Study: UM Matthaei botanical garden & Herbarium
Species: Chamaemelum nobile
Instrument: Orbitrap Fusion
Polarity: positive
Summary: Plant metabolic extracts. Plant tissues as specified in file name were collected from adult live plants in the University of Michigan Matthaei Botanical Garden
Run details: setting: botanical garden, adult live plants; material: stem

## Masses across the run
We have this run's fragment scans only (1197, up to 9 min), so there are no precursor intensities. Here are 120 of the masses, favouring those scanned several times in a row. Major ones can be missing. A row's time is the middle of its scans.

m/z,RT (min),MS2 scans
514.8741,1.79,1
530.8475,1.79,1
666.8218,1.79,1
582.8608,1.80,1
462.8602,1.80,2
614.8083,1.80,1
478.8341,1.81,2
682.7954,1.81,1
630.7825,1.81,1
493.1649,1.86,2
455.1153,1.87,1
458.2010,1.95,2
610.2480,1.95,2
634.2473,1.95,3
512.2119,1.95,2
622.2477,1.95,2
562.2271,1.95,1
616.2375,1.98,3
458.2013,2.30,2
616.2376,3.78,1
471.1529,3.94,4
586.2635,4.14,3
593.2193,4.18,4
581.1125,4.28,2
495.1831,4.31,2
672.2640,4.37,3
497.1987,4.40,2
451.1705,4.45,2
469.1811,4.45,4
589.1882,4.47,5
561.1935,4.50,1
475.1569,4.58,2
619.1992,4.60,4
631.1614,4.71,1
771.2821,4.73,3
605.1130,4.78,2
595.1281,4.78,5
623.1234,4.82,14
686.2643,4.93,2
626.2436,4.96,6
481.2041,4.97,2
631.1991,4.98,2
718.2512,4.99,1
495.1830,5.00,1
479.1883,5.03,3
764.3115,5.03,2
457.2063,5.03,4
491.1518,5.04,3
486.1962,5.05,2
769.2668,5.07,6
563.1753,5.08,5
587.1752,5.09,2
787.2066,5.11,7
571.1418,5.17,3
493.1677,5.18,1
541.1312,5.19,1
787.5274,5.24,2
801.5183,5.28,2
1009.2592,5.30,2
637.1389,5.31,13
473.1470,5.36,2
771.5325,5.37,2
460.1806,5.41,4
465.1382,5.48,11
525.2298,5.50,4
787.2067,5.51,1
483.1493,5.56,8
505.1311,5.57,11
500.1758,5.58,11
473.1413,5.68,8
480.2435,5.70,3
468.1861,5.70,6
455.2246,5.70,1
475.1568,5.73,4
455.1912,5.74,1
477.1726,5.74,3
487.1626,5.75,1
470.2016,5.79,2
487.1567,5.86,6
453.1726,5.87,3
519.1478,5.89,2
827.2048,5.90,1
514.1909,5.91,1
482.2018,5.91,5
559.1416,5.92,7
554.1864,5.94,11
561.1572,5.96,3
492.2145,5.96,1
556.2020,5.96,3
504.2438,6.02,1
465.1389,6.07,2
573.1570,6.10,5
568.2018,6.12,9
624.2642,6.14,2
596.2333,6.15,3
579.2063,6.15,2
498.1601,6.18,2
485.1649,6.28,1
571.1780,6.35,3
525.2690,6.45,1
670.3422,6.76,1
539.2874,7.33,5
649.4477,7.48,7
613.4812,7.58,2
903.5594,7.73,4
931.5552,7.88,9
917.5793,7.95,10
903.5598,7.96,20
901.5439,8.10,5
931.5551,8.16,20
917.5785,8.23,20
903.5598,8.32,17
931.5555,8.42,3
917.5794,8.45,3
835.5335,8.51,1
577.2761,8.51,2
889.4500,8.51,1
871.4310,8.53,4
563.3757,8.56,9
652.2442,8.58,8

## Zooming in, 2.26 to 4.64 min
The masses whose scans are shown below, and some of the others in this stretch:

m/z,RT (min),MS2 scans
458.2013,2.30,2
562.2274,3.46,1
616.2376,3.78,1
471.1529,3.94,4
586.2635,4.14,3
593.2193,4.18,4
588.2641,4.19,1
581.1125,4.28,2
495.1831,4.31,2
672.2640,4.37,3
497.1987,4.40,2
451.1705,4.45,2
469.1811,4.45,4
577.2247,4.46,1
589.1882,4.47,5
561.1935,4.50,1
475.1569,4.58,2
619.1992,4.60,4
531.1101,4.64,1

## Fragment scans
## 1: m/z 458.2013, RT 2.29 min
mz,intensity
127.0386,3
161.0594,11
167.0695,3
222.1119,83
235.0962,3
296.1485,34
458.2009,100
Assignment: Tentative composition C21H32NO10+.
Peak formulas, by exact mass:
- 161.0594 C10H9O2+
- 167.0695 C9H11O3+
- 222.1119 C12H16NO3+
- 296.1485 C15H22NO5+ (loss of C6H10O5)
- 458.2009 C21H32NO10+ precursor

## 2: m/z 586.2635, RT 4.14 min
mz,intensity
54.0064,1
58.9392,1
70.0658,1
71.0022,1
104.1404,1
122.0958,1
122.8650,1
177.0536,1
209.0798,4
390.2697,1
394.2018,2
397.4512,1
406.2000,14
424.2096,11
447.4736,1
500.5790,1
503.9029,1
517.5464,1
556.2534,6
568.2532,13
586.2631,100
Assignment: Precursor loses H2O to 568.2532, CH2O to 556.2534, C6H10O5 to 424.2096, C6H12O6 to 406.2000. Fragments with one fitting formula: 122.0958 C8H12N+, 70.0658 C4H8N+.

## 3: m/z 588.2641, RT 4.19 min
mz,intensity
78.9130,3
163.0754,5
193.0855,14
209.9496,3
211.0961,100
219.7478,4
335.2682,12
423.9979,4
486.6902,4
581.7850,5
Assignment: [M+NH4]+ of C27H38O13; a weak lead is COc1cc(C(O)C(CO)Oc2c(OC)cc(CCCO)cc2OC)ccc1OC1OC(CO)C(O)C(O)C1O or something close to it.
Peak formulas, by exact mass:
- 163.0754 C10H11O2+
- 193.0855 C11H13O3+
- 211.0961 C11H15O4+

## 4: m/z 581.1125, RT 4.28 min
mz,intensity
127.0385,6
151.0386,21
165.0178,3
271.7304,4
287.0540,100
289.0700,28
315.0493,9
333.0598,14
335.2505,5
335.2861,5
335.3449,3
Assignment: Ranked ion formulas (unconfirmed): C19H26N4O15P+ 0.10.

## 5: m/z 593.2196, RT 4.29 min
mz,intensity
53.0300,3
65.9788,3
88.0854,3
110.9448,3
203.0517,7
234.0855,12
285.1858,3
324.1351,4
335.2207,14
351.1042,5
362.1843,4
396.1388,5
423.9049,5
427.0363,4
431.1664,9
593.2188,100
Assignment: Elutes with scan 3, and together they fit one molecule, C27H38O13, as [M+NH4]+ there and [M+Na]+ here. So this ion is probably C27H38NaO13+.
Peak formulas, by exact mass:
- 234.0855 C11H15NaO4+•
- 285.1858 C19H25O2+
- 351.1042 C15H20NaO8+
- 362.1843 C22H27NaO3+•
- 396.1388 C17H25NaO9+•
- 431.1664 C21H28NaO8+ (loss of C6H10O5)
- 593.2188 C27H38NaO13+ precursor
Chance of each structure for C27H38O13 [M+Na]+:
- Rourinoside, COc1cc(C(OC2OC(CO)C(O)C(O)C2O)C(CO)Oc2c(OC)cc(CCCO)cc2OC)ccc1O (0.12)
- COc1cc(C(O)C(CO)Oc2c(OC)cc(CCCO)cc2OC)ccc1OC1OC(CO)C(O)C(O)C1O (0.08)
- something else (0.80)

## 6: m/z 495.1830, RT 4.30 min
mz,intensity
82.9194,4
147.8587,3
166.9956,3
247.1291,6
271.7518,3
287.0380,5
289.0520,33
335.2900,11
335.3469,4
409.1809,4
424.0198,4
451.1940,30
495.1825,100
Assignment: Ion C22H32NaO11+, likely [M+Na]+ of C22H32O11; structure open. A better scan would help confirm this.
Peak formulas, by exact mass:
- 166.9956 C5H4NaO5+
- 287.0380 C9H12NaO9+
- 289.0520 C9H14NaO9+
- 451.1940 C21H32NaO9+ (loss of CO2)
- 495.1825 C22H32NaO11+ precursor

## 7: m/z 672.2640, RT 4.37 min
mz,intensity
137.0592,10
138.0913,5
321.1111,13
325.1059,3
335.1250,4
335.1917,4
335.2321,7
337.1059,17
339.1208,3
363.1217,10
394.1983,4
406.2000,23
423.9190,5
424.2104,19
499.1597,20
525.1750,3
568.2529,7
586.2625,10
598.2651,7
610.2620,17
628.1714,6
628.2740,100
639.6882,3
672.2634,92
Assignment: Precursor loses CO2 to 628.2740. Ranked ion formulas (unconfirmed): C34H42NO13+ 0.29.

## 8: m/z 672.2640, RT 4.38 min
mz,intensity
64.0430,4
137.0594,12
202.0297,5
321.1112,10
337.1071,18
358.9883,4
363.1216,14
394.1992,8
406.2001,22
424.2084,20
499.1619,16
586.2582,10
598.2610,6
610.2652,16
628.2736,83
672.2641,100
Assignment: Tentative composition C34H42NO13+. A better scan would help confirm this.
Peak formulas, by exact mass:
- 137.0594 C8H9O2+
- 321.1112 C20H17O4+
- 337.1071 C20H17O5+
- 358.9883 C12H7O13+
- 363.1216 C22H19O5+
- 406.2001 C25H28NO4+
- 424.2084 C22H32O8+•
- 499.1619 C26H27O10+ (loss of C8H15NO3)
- 610.2652 C33H40NO10+ (loss of CH2O3)
- 628.2736 C33H42NO11+ (loss of CO2)
- 672.2641 C34H42NO13+ precursor

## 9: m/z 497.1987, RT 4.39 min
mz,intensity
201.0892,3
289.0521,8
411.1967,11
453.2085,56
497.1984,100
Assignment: Ion C22H34NaO11+, likely [M+Na]+ of C22H34O11; structure open. A better scan would help confirm this.
Peak formulas, by exact mass:
- 201.0892 C11H14NaO2+
- 289.0521 C9H14NaO9+
- 453.2085 C21H34NaO9+ (loss of CO2)
- 497.1984 C22H34NaO11+ precursor

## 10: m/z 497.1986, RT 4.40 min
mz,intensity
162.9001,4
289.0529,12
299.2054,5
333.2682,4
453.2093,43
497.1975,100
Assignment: Ion C22H34NaO11+, likely [M+Na]+ of C22H34O11; structure open. A better scan would help confirm this.
Peak formulas, by exact mass:
- 289.0529 C9H14NaO9+
- 453.2093 C21H34NaO9+ (loss of CO2)
- 497.1975 C22H34NaO11+ precursor

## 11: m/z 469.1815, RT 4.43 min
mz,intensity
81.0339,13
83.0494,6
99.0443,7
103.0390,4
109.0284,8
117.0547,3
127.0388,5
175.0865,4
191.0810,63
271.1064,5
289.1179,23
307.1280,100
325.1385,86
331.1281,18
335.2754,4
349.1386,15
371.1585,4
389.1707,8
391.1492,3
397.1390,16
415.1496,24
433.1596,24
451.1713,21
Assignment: Tentative composition C21H29N2O10+.
Peak formulas, by exact mass:
- 81.0339 C5H5O+
- 83.0494 C5H7O+
- 99.0443 C5H7O2+
- 103.0390 C4H7O3+
- 109.0284 C6H5O2+
- 127.0388 C6H7O3+
- 191.0810 C10H11N2O2+
- 289.1179 C15H17N2O4+ (loss of C6H12O6)
- 307.1280 C15H19N2O5+ (loss of C6H10O5)
- 325.1385 C15H21N2O6+ (loss of C6H8O4)
- 331.1281 C17H19N2O5+ (loss of C4H10O5)
- 349.1386 C17H21N2O6+ (loss of C4H8O4)
- 389.1707 C20H25N2O6+ (loss of CH4O4)
- 397.1390 C21H21N2O6+
- 415.1496 C21H23N2O7+ (loss of 3 H2O)
- 433.1596 C21H25N2O8+ (loss of 2 H2O)
- 451.1713 C21H27N2O9+ (loss of H2O)

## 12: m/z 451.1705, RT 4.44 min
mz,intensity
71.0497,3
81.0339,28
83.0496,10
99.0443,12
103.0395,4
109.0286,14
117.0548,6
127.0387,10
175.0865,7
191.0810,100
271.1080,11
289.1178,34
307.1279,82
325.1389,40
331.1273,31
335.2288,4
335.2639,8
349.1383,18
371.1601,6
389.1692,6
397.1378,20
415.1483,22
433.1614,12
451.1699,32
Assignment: Tentative composition C21H27N2O9+. Another ion of the same compound would help confirm this.
Peak formulas, by exact mass:
- 81.0339 C5H5O+
- 83.0496 C5H7O+
- 99.0443 C5H7O2+
- 109.0286 C6H5O2+
- 117.0548 C5H9O3+
- 127.0387 C6H7O3+
- 175.0865 C10H11N2O+
- 191.0810 C10H11N2O2+
- 271.1080 C15H15N2O3+ (loss of C6H12O6)
- 289.1178 C15H17N2O4+ (loss of C6H10O5)
- 307.1279 C15H19N2O5+ (loss of C6H8O4)
- 325.1389 C15H21N2O6+ (loss of C6H6O3)
- 331.1273 C14H21NO8+•
- 349.1383 C17H21N2O6+ (loss of C4H6O3)
- 371.1601 C20H23N2O5+ (loss of CH4O4)
- 415.1483 C21H23N2O7+ (loss of 2 H2O)
- 433.1614 C21H25N2O8+ (loss of H2O)
- 451.1699 C21H27N2O9+ precursor

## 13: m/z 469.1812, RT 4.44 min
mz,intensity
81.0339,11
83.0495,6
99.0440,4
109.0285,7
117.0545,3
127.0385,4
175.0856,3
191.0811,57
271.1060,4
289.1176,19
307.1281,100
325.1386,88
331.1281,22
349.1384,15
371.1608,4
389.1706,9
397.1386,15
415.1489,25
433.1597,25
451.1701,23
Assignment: Tentative composition C21H29N2O10+.
Peak formulas, by exact mass:
- 81.0339 C5H5O+
- 83.0495 C5H7O+
- 99.0440 C5H7O2+
- 109.0285 C6H5O2+
- 127.0385 C6H7O3+
- 191.0811 C10H11N2O2+
- 289.1176 C15H17N2O4+ (loss of C6H12O6)
- 307.1281 C15H19N2O5+ (loss of C6H10O5)
- 325.1386 C15H21N2O6+ (loss of C6H8O4)
- 331.1281 C17H19N2O5+ (loss of C4H10O5)
- 349.1384 C17H21N2O6+ (loss of C4H8O4)
- 371.1608 C20H23N2O5+
- 389.1706 C20H25N2O6+ (loss of CH4O4)
- 397.1386 C21H21N2O6+
- 415.1489 C21H23N2O7+ (loss of 3 H2O)
- 433.1597 C21H25N2O8+ (loss of 2 H2O)
- 451.1701 C21H27N2O9+ (loss of H2O)

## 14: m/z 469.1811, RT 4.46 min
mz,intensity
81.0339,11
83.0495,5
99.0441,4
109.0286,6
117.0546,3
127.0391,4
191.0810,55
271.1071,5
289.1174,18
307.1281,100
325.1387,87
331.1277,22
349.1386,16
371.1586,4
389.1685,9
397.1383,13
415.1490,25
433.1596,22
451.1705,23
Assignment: Tentative composition C21H29N2O10+.
Peak formulas, by exact mass:
- 81.0339 C5H5O+
- 83.0495 C5H7O+
- 99.0441 C5H7O2+
- 109.0286 C6H5O2+
- 191.0810 C10H11N2O2+
- 271.1071 C15H15N2O3+ (loss of C6H14O7)
- 289.1174 C15H17N2O4+ (loss of C6H12O6)
- 307.1281 C15H19N2O5+ (loss of C6H10O5)
- 325.1387 C15H21N2O6+ (loss of C6H8O4)
- 331.1277 C17H19N2O5+ (loss of C4H10O5)
- 349.1386 C17H21N2O6+ (loss of C4H8O4)
- 397.1383 C21H21N2O6+
- 415.1490 C21H23N2O7+ (loss of 3 H2O)
- 433.1596 C21H25N2O8+ (loss of 2 H2O)
- 451.1705 C21H27N2O9+ (loss of H2O)

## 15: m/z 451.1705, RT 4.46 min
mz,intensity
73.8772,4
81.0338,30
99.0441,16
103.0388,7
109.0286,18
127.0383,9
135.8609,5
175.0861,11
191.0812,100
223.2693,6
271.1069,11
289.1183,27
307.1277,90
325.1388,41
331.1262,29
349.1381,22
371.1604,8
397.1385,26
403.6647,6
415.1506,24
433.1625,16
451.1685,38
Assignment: Tentative composition C21H27N2O9+. Another ion of the same compound would help confirm this.
Peak formulas, by exact mass:
- 81.0338 C5H5O+
- 99.0441 C5H7O2+
- 103.0388 C4H7O3+
- 109.0286 C6H5O2+
- 127.0383 C6H7O3+
- 175.0861 C10H11N2O+
- 191.0812 C10H11N2O2+
- 271.1069 C15H15N2O3+ (loss of C6H12O6)
- 289.1183 C15H17N2O4+ (loss of C6H10O5)
- 307.1277 C15H19N2O5+ (loss of C6H8O4)
- 325.1388 C15H21N2O6+ (loss of C6H6O3)
- 331.1262 C14H21NO8+•
- 349.1381 C17H21N2O6+ (loss of C4H6O3)
- 371.1604 C20H23N2O5+ (loss of CH4O4)
- 397.1385 C21H21N2O6+ (loss of 3 H2O)
- 415.1506 C21H23N2O7+ (loss of 2 H2O)
- 433.1625 C21H25N2O8+ (loss of H2O)
- 451.1685 C21H27N2O9+ precursor

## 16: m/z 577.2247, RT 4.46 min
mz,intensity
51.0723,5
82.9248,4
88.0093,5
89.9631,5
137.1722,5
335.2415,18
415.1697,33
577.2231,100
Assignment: Tentative composition C27H38NaO12+. A better scan would help confirm this.

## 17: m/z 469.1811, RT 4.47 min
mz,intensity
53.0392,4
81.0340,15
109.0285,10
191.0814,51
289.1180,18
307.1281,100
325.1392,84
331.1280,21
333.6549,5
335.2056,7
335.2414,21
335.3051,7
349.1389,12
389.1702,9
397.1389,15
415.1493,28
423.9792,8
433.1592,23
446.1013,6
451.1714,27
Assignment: Tentative composition C21H29N2O10+.
Peak formulas, by exact mass:
- 53.0392 C4H5+
- 81.0340 C5H5O+
- 109.0285 C6H5O2+
- 191.0814 C10H11N2O2+
- 289.1180 C15H17N2O4+ (loss of C6H12O6)
- 307.1281 C15H19N2O5+ (loss of C6H10O5)
- 325.1392 C15H21N2O6+ (loss of C6H8O4)
- 331.1280 C17H19N2O5+ (loss of C4H10O5)
- 349.1389 C17H21N2O6+ (loss of C4H8O4)
- 389.1702 C20H25N2O6+ (loss of CH4O4)
- 397.1389 C21H21N2O6+
- 415.1493 C21H23N2O7+ (loss of 3 H2O)
- 433.1592 C21H25N2O8+ (loss of 2 H2O)
- 451.1714 C21H27N2O9+ (loss of H2O)

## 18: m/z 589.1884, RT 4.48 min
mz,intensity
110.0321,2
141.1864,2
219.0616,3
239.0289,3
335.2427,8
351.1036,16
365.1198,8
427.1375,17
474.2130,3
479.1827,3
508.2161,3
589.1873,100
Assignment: Ion C27H34NaO13+, likely [M+Na]+ of C27H34O13; structure open. A better scan would help confirm this.
Peak formulas, by exact mass:
- 351.1036 C15H20NaO8+
- 365.1198 C16H22NaO8+
- 427.1375 C21H24NaO8+ (loss of C6H10O5)
- 589.1873 C27H34NaO13+ precursor

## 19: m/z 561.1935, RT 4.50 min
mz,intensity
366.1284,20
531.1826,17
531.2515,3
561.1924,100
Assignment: Tentative composition C26H34NaO12+.
Peak formulas, by exact mass:
- 366.1284 C16H23NaO8+•
- 531.1826 C25H32NaO11+ (loss of CH2O)
- 561.1924 C26H34NaO12+ precursor

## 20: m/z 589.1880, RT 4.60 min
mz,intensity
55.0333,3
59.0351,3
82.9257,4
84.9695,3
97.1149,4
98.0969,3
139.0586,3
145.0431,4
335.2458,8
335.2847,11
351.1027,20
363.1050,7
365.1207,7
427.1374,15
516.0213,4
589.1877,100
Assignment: Composition C27H34NaO13+; not identified further. A better scan would help confirm this.

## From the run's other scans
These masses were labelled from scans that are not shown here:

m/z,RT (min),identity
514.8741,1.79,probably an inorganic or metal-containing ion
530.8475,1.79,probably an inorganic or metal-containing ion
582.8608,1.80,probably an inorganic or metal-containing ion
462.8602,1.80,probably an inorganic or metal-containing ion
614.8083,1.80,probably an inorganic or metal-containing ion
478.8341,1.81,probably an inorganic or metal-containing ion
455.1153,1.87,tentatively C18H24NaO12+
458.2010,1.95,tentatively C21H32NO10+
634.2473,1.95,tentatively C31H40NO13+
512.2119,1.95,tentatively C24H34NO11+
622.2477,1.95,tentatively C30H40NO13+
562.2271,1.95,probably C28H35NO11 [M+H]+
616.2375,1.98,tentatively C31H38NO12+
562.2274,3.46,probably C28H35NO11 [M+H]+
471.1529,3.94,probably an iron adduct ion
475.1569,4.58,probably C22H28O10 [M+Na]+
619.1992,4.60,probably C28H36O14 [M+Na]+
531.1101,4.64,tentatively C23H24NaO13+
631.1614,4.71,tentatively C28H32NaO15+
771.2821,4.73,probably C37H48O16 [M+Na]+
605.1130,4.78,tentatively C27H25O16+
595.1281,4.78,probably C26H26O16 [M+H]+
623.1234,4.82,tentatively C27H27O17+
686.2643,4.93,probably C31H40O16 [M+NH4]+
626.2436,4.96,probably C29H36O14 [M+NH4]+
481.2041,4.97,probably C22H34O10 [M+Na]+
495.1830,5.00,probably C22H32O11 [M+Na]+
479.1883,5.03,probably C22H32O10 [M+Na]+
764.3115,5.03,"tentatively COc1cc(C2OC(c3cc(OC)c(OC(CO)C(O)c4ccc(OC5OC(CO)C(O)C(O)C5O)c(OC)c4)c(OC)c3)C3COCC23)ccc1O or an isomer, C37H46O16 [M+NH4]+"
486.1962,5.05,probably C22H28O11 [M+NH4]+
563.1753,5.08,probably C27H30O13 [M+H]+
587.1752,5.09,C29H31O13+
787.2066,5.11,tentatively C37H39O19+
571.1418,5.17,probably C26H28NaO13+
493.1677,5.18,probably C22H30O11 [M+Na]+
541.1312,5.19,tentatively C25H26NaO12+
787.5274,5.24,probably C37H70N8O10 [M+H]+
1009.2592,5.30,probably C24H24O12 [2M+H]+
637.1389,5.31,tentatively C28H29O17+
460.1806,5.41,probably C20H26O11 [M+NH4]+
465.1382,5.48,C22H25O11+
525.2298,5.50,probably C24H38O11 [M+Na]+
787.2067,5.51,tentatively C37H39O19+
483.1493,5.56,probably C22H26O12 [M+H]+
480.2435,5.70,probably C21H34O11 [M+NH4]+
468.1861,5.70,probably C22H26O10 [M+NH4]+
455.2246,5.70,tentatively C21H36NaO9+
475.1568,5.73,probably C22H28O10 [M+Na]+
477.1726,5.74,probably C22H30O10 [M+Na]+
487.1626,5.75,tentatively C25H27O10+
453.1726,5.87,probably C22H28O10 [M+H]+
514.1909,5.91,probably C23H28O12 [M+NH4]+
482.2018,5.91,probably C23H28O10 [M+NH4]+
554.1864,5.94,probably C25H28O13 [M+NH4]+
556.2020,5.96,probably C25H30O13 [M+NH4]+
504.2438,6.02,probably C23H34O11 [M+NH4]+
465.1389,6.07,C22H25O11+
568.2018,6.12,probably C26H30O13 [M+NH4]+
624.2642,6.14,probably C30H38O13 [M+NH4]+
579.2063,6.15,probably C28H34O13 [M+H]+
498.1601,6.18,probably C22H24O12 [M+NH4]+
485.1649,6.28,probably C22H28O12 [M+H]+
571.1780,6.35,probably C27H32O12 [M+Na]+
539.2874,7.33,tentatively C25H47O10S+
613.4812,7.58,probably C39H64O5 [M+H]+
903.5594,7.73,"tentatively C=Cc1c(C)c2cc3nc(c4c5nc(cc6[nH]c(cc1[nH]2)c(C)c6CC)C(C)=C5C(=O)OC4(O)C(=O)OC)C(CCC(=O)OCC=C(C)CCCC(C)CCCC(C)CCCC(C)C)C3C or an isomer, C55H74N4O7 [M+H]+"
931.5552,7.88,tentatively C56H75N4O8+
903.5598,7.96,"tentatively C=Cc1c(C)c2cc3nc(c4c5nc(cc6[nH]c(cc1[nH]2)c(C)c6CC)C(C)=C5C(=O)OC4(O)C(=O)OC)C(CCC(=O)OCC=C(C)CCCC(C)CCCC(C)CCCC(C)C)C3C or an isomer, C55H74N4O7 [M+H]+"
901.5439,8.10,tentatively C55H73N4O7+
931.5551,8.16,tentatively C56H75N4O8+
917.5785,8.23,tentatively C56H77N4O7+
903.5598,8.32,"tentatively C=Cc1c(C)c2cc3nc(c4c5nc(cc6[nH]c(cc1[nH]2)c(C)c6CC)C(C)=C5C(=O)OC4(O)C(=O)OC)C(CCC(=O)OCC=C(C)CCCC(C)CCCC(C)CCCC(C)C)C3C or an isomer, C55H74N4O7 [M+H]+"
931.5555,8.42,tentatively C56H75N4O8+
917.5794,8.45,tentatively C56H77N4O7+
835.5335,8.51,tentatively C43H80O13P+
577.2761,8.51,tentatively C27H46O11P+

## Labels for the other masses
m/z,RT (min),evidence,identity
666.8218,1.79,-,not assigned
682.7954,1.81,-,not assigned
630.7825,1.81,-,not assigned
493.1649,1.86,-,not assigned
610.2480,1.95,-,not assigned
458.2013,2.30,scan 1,tentatively C21H32NO10+
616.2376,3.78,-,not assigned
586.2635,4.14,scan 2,not assigned
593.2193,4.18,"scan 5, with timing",probably [M+Na]+ of the molecule that gives 588.2641 (C27H38O13)
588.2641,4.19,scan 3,"tentatively COc1cc(C(O)C(CO)Oc2c(OC)cc(CCCO)cc2OC)ccc1OC1OC(CO)C(O)C(O)C1O or an isomer, C27H38O13 [M+NH4]+"
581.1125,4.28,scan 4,not assigned
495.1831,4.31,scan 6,probably C22H32O11 [M+Na]+
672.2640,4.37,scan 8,tentatively C34H42NO13+
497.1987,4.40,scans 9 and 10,probably C22H34O11 [M+Na]+
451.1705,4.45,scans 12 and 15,tentatively C21H27N2O9+
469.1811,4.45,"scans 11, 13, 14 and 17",tentatively C21H29N2O10+
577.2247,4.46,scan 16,tentatively C27H38NaO12+
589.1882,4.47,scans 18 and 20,probably C27H34O13 [M+Na]+
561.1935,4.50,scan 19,tentatively C26H34NaO12+
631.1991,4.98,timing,probably [M+Na]+ of the molecule that gives 626.2436 (C29H36O14)
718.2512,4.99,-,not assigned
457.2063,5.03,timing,probably [M+H]+ of the molecule that gives 479.1883 (C22H32O10)
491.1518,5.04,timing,probably [M+Na]+ of the molecule that gives 486.1962 (C22H28O11)
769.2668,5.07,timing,probably [M+Na]+ of the molecule that gives 764.3115 (C37H46O16)
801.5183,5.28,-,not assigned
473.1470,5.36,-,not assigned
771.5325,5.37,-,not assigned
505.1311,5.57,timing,probably [M+Na]+ of the molecule that gives 483.1493 (C22H26O12)
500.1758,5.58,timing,probably [M+NH4]+ of the molecule that gives 483.1493 (C22H26O12)
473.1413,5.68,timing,probably [M+Na]+ of the molecule that gives 468.1861 (C22H26O10)
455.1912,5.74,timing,probably [M+H]+ of the molecule that gives 477.1726 (C22H30O10)
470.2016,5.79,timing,probably [M+NH4]+ of the molecule that gives 475.1568 (C22H28O10)
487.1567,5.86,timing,probably [M+Na]+ of the molecule that gives 482.2018 (C23H28O10)
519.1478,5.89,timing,probably [M+Na]+ of the molecule that gives 514.1909 (C23H28O12)
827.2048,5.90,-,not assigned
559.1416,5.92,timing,probably [M+Na]+ of the molecule that gives 554.1864 (C25H28O13)
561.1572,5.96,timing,probably [M+Na]+ of the molecule that gives 556.2020 (C25H30O13)
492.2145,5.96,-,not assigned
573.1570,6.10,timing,probably [M+Na]+ of the molecule that gives 568.2018 (C26H30O13)
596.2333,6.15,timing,probably [M+NH4]+ of the molecule that gives 579.2063 (C28H34O13)
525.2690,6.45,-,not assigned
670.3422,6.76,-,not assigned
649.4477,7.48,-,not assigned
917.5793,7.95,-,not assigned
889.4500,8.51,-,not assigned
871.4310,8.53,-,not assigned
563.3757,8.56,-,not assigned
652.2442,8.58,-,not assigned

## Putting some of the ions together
- At 4.19 min, 2 masses probably come from one molecule, tentatively COc1cc(C(O)C(CO)Oc2c(OC)cc(CCCO)cc2OC)ccc1OC1OC(CO)C(O)C(O)C1O or an isomer (C27H38O13): 588.2641 [M+NH4]+ and 593.2193 [M+Na]+.
- At 4.96 min, 2 masses probably come from one molecule, C29H36O14: 626.2436 [M+NH4]+ and 631.1991 [M+Na]+.
- At 5.03 min, 2 masses probably come from one molecule, C22H32O10: 479.1883 [M+Na]+ and 457.2063 [M+H]+.
- At 5.03 min, 2 masses probably come from one molecule, tentatively COc1cc(C2OC(c3cc(OC)c(OC(CO)C(O)c4ccc(OC5OC(CO)C(O)C(O)C5O)c(OC)c4)c(OC)c3)C3COCC23)ccc1O or an isomer (C37H46O16): 764.3115 [M+NH4]+ and 769.2668 [M+Na]+.
- At 5.05 min, 2 masses probably come from one molecule, C22H28O11: 486.1962 [M+NH4]+ and 491.1518 [M+Na]+.
- At 5.56 min, 3 masses probably come from one molecule, C22H26O12: 483.1493 [M+H]+, 505.1311 [M+Na]+ and 500.1758 [M+NH4]+.
- At 5.70 min, 2 masses probably come from one molecule, C22H26O10: 468.1861 [M+NH4]+ and 473.1413 [M+Na]+.
- At 5.73 min, 2 masses probably come from one molecule, C22H28O10: 475.1568 [M+Na]+ and 470.2016 [M+NH4]+.
- At 5.74 min, 2 masses probably come from one molecule, C22H30O10: 477.1726 [M+Na]+ and 455.1912 [M+H]+.
- At 5.91 min, 2 masses probably come from one molecule, C23H28O12: 514.1909 [M+NH4]+ and 519.1478 [M+Na]+.
- At 5.91 min, 2 masses probably come from one molecule, C23H28O10: 482.2018 [M+NH4]+ and 487.1567 [M+Na]+.
- At 5.94 min, 2 masses probably come from one molecule, C25H28O13: 554.1864 [M+NH4]+ and 559.1416 [M+Na]+.
- At 5.96 min, 2 masses probably come from one molecule, C25H30O13: 556.2020 [M+NH4]+ and 561.1572 [M+Na]+.
- At 6.12 min, 2 masses probably come from one molecule, C26H30O13: 568.2018 [M+NH4]+ and 573.1570 [M+Na]+.
- At 6.15 min, 2 masses probably come from one molecule, C28H34O13: 579.2063 [M+H]+ and 596.2333 [M+NH4]+.